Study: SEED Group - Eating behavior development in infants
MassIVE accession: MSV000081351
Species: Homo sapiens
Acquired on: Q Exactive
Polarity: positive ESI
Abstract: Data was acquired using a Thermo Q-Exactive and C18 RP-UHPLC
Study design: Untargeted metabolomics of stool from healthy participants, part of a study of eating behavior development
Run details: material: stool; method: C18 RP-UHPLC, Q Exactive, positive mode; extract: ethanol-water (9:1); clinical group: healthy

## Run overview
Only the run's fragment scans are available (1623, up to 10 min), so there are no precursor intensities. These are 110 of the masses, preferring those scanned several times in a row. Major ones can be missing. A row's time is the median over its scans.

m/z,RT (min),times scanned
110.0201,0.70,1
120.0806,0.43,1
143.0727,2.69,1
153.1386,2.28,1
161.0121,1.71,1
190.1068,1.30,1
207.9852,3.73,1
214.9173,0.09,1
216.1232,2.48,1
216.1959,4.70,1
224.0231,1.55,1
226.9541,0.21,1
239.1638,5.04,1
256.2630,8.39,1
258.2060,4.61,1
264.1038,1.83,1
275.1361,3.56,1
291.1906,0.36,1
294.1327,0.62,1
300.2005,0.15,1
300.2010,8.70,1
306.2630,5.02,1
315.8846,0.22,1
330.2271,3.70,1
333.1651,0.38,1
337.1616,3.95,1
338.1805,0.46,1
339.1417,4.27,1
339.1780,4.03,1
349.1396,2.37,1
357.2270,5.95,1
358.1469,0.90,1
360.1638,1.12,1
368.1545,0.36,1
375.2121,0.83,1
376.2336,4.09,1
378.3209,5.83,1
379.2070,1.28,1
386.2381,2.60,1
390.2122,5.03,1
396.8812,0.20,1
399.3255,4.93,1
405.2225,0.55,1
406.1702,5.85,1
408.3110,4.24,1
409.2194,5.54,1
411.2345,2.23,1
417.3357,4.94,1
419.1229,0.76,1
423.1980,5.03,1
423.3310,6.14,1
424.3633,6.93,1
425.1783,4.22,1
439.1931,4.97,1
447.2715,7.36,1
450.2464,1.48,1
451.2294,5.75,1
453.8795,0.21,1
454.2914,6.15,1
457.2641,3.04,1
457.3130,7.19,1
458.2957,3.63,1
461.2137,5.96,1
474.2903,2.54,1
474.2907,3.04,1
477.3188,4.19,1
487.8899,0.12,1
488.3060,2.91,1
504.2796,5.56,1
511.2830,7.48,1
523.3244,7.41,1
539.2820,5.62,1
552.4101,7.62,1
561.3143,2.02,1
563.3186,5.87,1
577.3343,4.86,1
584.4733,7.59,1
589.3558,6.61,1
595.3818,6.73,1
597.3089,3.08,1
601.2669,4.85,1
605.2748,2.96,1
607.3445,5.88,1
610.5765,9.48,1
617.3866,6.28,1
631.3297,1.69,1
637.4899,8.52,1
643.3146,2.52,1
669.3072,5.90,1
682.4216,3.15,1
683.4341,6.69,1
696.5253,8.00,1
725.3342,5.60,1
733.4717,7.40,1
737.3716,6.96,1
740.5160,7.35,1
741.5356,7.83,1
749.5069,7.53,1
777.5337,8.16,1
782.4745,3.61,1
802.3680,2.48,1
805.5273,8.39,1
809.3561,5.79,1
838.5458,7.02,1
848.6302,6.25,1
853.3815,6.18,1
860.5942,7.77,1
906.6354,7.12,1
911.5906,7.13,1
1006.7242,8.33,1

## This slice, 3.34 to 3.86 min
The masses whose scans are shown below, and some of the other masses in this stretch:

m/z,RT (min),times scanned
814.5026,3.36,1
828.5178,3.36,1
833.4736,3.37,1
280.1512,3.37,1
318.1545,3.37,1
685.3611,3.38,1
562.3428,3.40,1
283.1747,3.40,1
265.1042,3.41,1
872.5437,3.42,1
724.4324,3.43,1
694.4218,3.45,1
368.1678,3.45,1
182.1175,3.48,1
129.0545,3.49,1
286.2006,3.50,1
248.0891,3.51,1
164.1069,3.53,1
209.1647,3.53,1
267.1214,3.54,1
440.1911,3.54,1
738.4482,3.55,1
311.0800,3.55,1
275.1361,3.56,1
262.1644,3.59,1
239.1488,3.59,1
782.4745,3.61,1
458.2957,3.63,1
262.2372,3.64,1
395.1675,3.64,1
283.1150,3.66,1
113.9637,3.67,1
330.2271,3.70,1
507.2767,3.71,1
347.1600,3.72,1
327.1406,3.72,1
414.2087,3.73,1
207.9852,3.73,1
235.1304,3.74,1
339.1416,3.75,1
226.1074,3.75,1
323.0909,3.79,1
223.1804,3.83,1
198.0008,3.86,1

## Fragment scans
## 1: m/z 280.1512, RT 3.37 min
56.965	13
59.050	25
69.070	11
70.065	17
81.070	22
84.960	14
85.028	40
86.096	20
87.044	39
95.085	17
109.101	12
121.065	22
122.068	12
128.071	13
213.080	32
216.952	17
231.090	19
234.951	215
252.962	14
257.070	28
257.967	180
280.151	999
Best ion formula, uncertain: C13H23NNaO4+. This ion alone may not settle the call.

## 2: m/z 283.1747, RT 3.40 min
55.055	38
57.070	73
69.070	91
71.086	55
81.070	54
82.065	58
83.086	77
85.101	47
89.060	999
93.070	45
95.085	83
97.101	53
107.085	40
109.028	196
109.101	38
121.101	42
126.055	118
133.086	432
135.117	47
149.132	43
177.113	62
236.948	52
[M+H]+ of C12H26O7, probably Hexaethylene glycol, OCCOCCOCCOCCOCCOCCO.
Possible structures for C12H26O7 [M+H]+ (probability):
79% Hexaethylene glycol, OCCOCCOCCOCCOCCOCCO
21% other
Peaks:
57.070 = C4H9+
69.070 = C5H9+
71.086 = C5H11+
81.070 = C6H9+
83.086 = C6H11+
85.101 = C6H13+
89.060 = C4H9O2+ (*CCOCCO)
93.070 = C7H9+
95.085 = C7H11+
97.101 = C7H13+
107.085 = C8H11+
109.028 = C6H5O2+
121.101 = C9H13+
135.117 = C10H15+
149.132 = C11H17+
177.113 = C8H17O4+ (*CCOCCOCCOCCO)

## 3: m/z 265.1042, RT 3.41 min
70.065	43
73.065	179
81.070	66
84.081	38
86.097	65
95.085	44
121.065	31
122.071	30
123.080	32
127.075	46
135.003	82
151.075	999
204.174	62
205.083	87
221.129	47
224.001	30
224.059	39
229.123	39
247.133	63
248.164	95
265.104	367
Likely formula C12H18O5 ([M+Na]+, ion C12H18NaO5+). A better scan would help confirm this.
Peaks:
73.065 = C4H9O+
81.070 = C6H9+
95.085 = C7H11+
127.075 = C7H11O2+
151.075 = C9H11O2+
205.083 = C10H14NaO3+ (C2H4O2 lost)
265.104 = precursor

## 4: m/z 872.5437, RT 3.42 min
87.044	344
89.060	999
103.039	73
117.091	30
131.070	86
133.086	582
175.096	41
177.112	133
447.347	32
[M+NH4]+ of C38H78O20, probably OCCOCCOCCOCCOCCOCCOCCOCCOCCOCCOCCOCCOCCOCCOCCOCCOCCOCCOCCO. Class: Organooxygen compounds.
Possible structures for C38H78O20 [M+NH4]+ (probability):
73% OCCOCCOCCOCCOCCOCCOCCOCCOCCOCCOCCOCCOCCOCCOCCOCCOCCOCCOCCO
27% other
Peaks:
87.044 = C4H7O2+
89.060 = C4H9O2+ (*CCOCCO)
103.039 = C4H7O3+
131.070 = C6H11O3+
175.096 = C8H15O4+
177.112 = C8H17O4+ (*CCOCCOCCOCCO)

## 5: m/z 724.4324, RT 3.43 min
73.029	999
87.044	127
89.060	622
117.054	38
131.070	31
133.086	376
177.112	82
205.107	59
Likely formula C31H62O17 ([M+NH4]+, ion C31H66NO17+). Class: Carboxylic acids and derivatives.
Possible structures for C31H62O17 [M+NH4]+ (probability):
15% O=C(O)CCOCCOCCOCCOCCOCCOCCOCCOCCOCCOCCOCCOCCOCCOCCO
10% O=COCCOCCOCCOCCOCCOCCOCCOCCOCCOCCOCCOCCOCCOCCOCCO (in silico)
8% COC(=O)COCCOCCOCCOCCOCCOCCOCCOCCOCCOCCOCCOCCOCCOCCO
67% other
Peaks:
73.029 = C3H5O2+
87.044 = C4H7O2+
89.060 = C4H9O2+
177.112 = C8H17O4+
205.107 = C9H17O5+

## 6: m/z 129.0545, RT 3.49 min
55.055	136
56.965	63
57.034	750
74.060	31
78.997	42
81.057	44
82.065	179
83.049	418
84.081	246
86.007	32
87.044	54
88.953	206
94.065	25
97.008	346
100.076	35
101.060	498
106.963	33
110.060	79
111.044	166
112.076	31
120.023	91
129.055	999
Mass differences fit H2O to 111.044, CO to 101.060, CH2O2 to 83.049, C2H2O3 to 55.055. By mass alone: 111.044 C6H7O2+, 101.060 C5H9O2+, 87.044 C4H7O2+, 83.049 C5H7O+, 57.034 C3H5O+, 55.055 C4H7+.

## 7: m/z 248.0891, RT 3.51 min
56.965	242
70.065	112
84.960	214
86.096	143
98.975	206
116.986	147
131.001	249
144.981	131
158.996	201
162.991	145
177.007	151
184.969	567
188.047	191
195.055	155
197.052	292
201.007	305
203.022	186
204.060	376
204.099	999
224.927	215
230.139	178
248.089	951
Best ion formula, uncertain: C11H15NNaO4+. This ion alone may not settle the call. Much of the strong signal is not assigned to this ion.

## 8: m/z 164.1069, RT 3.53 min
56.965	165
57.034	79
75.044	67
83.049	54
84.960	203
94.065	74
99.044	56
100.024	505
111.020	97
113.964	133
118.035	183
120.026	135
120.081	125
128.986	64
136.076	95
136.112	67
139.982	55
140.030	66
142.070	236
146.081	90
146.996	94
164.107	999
Best ion formula, uncertain: C10H14NO+. Much of the strong signal is not assigned to this ion.

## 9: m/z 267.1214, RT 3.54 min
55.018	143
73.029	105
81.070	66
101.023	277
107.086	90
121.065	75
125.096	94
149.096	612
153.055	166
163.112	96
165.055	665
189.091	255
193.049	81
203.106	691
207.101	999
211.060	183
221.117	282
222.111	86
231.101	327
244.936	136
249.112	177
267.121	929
Best ion formula, uncertain: C14H19O5+.
Peaks:
55.018 = C3H3O+
73.029 = C3H5O2+
81.070 = C6H9+
101.023 = C4H5O3+
107.086 = C8H11+
121.065 = C8H9O+
125.096 = C8H13O+
149.096 = C10H13O+
153.055 = C8H9O3+
163.112 = C11H15O+
165.055 = C9H9O3+
189.091 = C12H13O2+ (C2H6O3 lost)
193.049 = C10H9O4+ (C4H10O lost)
203.106 = C13H15O2+ (CH2O2 + H2O lost)
207.101 = C12H15O3+ (C2H4O2 lost)
211.060 = C10H11O5+ (C4H8 lost)
221.117 = C13H17O3+ (CH2O2 lost)
231.101 = C14H15O3+ (2 H2O lost)
249.112 = C14H17O4+ (H2O lost)
267.121 = precursor

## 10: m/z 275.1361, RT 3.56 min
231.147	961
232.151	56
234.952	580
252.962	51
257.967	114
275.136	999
Likely formula C13H20N2O3 ([M+Na]+, ion C13H20N2NaO3+).
Peaks:
231.147 = C12H20N2NaO+ (CO2 lost)
275.136 = precursor

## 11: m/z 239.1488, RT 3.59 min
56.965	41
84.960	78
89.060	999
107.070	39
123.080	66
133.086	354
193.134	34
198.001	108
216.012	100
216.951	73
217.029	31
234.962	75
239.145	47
[M+H]+ of C10H22O6, probably pentaethylene glycol, OCCOCCOCCOCCOCCO. Class: Organooxygen compounds.
Possible structures for C10H22O6 [M+H]+ (probability):
85% pentaethylene glycol, OCCOCCOCCOCCOCCO
15% other
Peaks:
89.060 = C4H9O2+ (*CCOCCO)
123.080 = C8H11O+

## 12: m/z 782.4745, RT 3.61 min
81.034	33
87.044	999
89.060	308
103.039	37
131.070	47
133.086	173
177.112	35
By mass alone: 89.060 C4H9O2+, 87.044 C4H7O2+.

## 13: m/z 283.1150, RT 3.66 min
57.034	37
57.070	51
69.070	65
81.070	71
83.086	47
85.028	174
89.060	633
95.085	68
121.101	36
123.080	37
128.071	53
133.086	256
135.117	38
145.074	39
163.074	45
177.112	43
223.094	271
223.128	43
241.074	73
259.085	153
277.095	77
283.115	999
Likely formula C12H20O6 ([M+Na]+, ion C12H20NaO6+).
Peaks:
57.034 = C3H5O+
57.070 = C4H9+
69.070 = C5H9+
81.070 = C6H9+
83.086 = C6H11+
85.028 = C4H5O2+
89.060 = C4H9O2+
95.085 = C7H11+
121.101 = C9H13+
123.080 = C8H11O+
135.117 = C10H15+
163.074 = C8H12NaO2+
177.112 = C8H17O4+
223.094 = C10H16NaO4+ (C2H4O2 lost)
283.115 = precursor

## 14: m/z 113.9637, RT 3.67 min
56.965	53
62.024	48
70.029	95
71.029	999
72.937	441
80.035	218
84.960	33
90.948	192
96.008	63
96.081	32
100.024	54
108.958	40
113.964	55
Unknown.

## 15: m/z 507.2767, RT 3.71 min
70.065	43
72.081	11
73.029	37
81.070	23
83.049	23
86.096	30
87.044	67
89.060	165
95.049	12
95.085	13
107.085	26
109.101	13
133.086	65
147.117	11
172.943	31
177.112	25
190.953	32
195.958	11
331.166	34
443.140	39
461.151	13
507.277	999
By mass alone: 147.117 C11H15+, 109.101 C8H13+, 107.085 C8H11+, 95.085 C7H11+, 95.049 C6H7O+, 89.060 C4H9O2+, 87.044 C4H7O2+, 86.096 C5H12N+, 83.049 C5H7O+, 81.070 C6H9+, 73.029 C3H5O2+, 72.081 C4H10N+, 70.065 C4H8N+.

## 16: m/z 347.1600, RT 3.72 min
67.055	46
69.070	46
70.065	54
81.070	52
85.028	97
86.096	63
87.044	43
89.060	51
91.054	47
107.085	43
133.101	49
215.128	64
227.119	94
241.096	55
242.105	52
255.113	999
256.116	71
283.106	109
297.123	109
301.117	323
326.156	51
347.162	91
Likely formula C18H22N2O5 ([M+H]+, ion C18H23N2O5+). A better scan would help confirm this.
Peaks:
67.055 = C5H7+
69.070 = C5H9+
70.065 = C4H8N+
81.070 = C6H9+
85.028 = C4H5O2+
86.096 = C5H12N+
87.044 = C4H7O2+
91.054 = C7H7+
107.085 = C8H11+
215.128 = C11H19O4+
241.096 = C14H13N2O2+
255.113 = C15H15N2O2+ (C3H8O3 lost)
297.123 = C17H17N2O3+
301.117 = C16H17N2O4+ (C2H6O lost)
347.162 = precursor

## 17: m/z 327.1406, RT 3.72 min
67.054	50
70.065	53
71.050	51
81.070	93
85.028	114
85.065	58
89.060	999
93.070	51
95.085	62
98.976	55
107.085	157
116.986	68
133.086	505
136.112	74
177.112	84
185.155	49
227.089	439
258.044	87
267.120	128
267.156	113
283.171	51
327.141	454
Likely formula C14H24O7 ([M+Na]+, ion C14H24NaO7+). A better scan would help confirm this.
Peaks:
67.054 = C5H7+
71.050 = C4H7O+
81.070 = C6H9+
85.028 = C4H5O2+
85.065 = C5H9O+
89.060 = C4H9O2+
93.070 = C7H9+
95.085 = C7H11+
107.085 = C8H11+
177.112 = C8H17O4+
227.089 = C9H16NaO5+
267.120 = C12H20NaO5+ (C2H4O2 lost)
327.141 = precursor

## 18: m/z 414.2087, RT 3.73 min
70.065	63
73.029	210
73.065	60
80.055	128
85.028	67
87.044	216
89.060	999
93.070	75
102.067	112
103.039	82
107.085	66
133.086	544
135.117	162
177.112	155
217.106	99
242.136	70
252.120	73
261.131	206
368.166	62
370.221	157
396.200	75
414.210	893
Tentative formulas, best first: C18H33NNaO8+, score 0.13. By mass alone: 135.117 C10H15+, 107.085 C8H11+, 103.039 C4H7O3+, 93.070 C7H9+, 89.060 C4H9O2+, 87.044 C4H7O2+, 85.028 C4H5O2+, 73.065 C4H9O+, 73.029 C3H5O2+, 70.065 C4H8N+.

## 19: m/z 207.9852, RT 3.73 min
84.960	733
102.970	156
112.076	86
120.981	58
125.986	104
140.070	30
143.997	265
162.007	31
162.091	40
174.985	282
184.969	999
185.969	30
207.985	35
Likely inorganic or metal-containing ion.

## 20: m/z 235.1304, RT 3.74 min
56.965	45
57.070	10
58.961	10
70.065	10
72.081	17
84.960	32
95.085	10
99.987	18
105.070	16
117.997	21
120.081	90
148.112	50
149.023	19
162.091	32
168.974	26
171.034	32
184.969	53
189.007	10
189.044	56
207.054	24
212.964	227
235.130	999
By mass alone: 72.081 C4H10N+.

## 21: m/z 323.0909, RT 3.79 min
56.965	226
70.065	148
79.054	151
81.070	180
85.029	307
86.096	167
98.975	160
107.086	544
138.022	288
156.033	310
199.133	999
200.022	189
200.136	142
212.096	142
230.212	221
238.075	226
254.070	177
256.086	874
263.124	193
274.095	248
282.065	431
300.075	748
By mass alone: 107.086 C8H11+, 86.096 C5H12N+, 85.029 C4H5O2+, 81.070 C6H9+, 79.054 C6H7+, 70.065 C4H8N+.

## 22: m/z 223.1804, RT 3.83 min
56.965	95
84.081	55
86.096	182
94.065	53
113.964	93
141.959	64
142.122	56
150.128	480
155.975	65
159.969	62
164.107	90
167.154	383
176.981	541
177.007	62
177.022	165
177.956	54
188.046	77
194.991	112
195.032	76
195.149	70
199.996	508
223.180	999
Best ion formula, uncertain: C13H23N2O+. This spectrum alone may not be enough to confirm it.

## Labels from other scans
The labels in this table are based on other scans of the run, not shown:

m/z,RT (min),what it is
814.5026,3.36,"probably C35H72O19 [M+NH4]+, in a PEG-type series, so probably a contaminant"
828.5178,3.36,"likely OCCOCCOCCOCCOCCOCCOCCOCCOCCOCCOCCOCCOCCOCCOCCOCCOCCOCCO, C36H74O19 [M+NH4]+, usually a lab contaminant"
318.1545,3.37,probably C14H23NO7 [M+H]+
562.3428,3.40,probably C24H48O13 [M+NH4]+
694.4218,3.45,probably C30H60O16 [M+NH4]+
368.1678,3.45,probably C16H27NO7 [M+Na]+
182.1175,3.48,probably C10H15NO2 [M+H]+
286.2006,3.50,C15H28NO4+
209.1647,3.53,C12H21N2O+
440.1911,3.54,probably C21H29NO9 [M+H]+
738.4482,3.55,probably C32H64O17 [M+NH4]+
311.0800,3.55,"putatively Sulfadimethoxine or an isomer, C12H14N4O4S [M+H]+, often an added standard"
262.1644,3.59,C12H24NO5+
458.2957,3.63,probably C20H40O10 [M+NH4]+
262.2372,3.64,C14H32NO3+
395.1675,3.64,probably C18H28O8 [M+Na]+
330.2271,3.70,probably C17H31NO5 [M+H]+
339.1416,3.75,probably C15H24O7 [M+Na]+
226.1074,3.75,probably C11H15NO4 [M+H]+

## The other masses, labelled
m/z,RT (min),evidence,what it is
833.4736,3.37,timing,"probably [M+Na]+ of the molecule that gives 828.5178 (C36H74O19), usually a lab contaminant"
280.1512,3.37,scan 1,tentatively C13H23NNaO4+
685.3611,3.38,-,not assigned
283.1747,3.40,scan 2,"likely Hexaethylene glycol, C12H26O7 [M+H]+, usually a lab contaminant"
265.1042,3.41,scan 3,probably C12H18O5 [M+Na]+
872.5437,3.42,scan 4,"likely OCCOCCOCCOCCOCCOCCOCCOCCOCCOCCOCCOCCOCCOCCOCCOCCOCCOCCOCCO, C38H78O20 [M+NH4]+, usually a lab contaminant"
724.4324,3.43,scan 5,probably C31H62O17 [M+NH4]+
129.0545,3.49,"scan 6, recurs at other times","not assigned (perhaps background, or a peak's tail)"
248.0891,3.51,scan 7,tentatively C11H15NNaO4+ (the spectrum may be mixed)
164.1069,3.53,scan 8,tentatively C10H14NO+ (the spectrum may be mixed)
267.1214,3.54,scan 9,tentatively C14H19O5+
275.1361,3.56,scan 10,probably C13H20N2O3 [M+Na]+
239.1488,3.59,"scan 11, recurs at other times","likely pentaethylene glycol, C10H22O6 [M+H]+, usually a lab contaminant (perhaps background, or a peak's tail)"
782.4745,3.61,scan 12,not assigned
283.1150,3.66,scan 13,probably C12H20O6 [M+Na]+
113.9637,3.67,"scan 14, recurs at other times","not assigned (perhaps background, or a peak's tail)"
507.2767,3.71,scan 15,not assigned
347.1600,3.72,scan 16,probably C18H22N2O5 [M+H]+
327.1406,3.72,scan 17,probably C14H24O7 [M+Na]+
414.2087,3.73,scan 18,not assigned
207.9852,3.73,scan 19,probably an inorganic or metal-containing ion
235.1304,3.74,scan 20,not assigned
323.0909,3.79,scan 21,not assigned
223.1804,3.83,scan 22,tentatively C13H23N2O+
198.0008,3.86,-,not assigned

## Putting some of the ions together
- At 3.36 min, 2 masses probably come from one molecule, likely OCCOCCOCCOCCOCCOCCOCCOCCOCCOCCOCCOCCOCCOCCOCCOCCOCCOCCO (C36H74O19), usually a lab contaminant: 828.5178 [M+NH4]+ and 833.4736 [M+Na]+.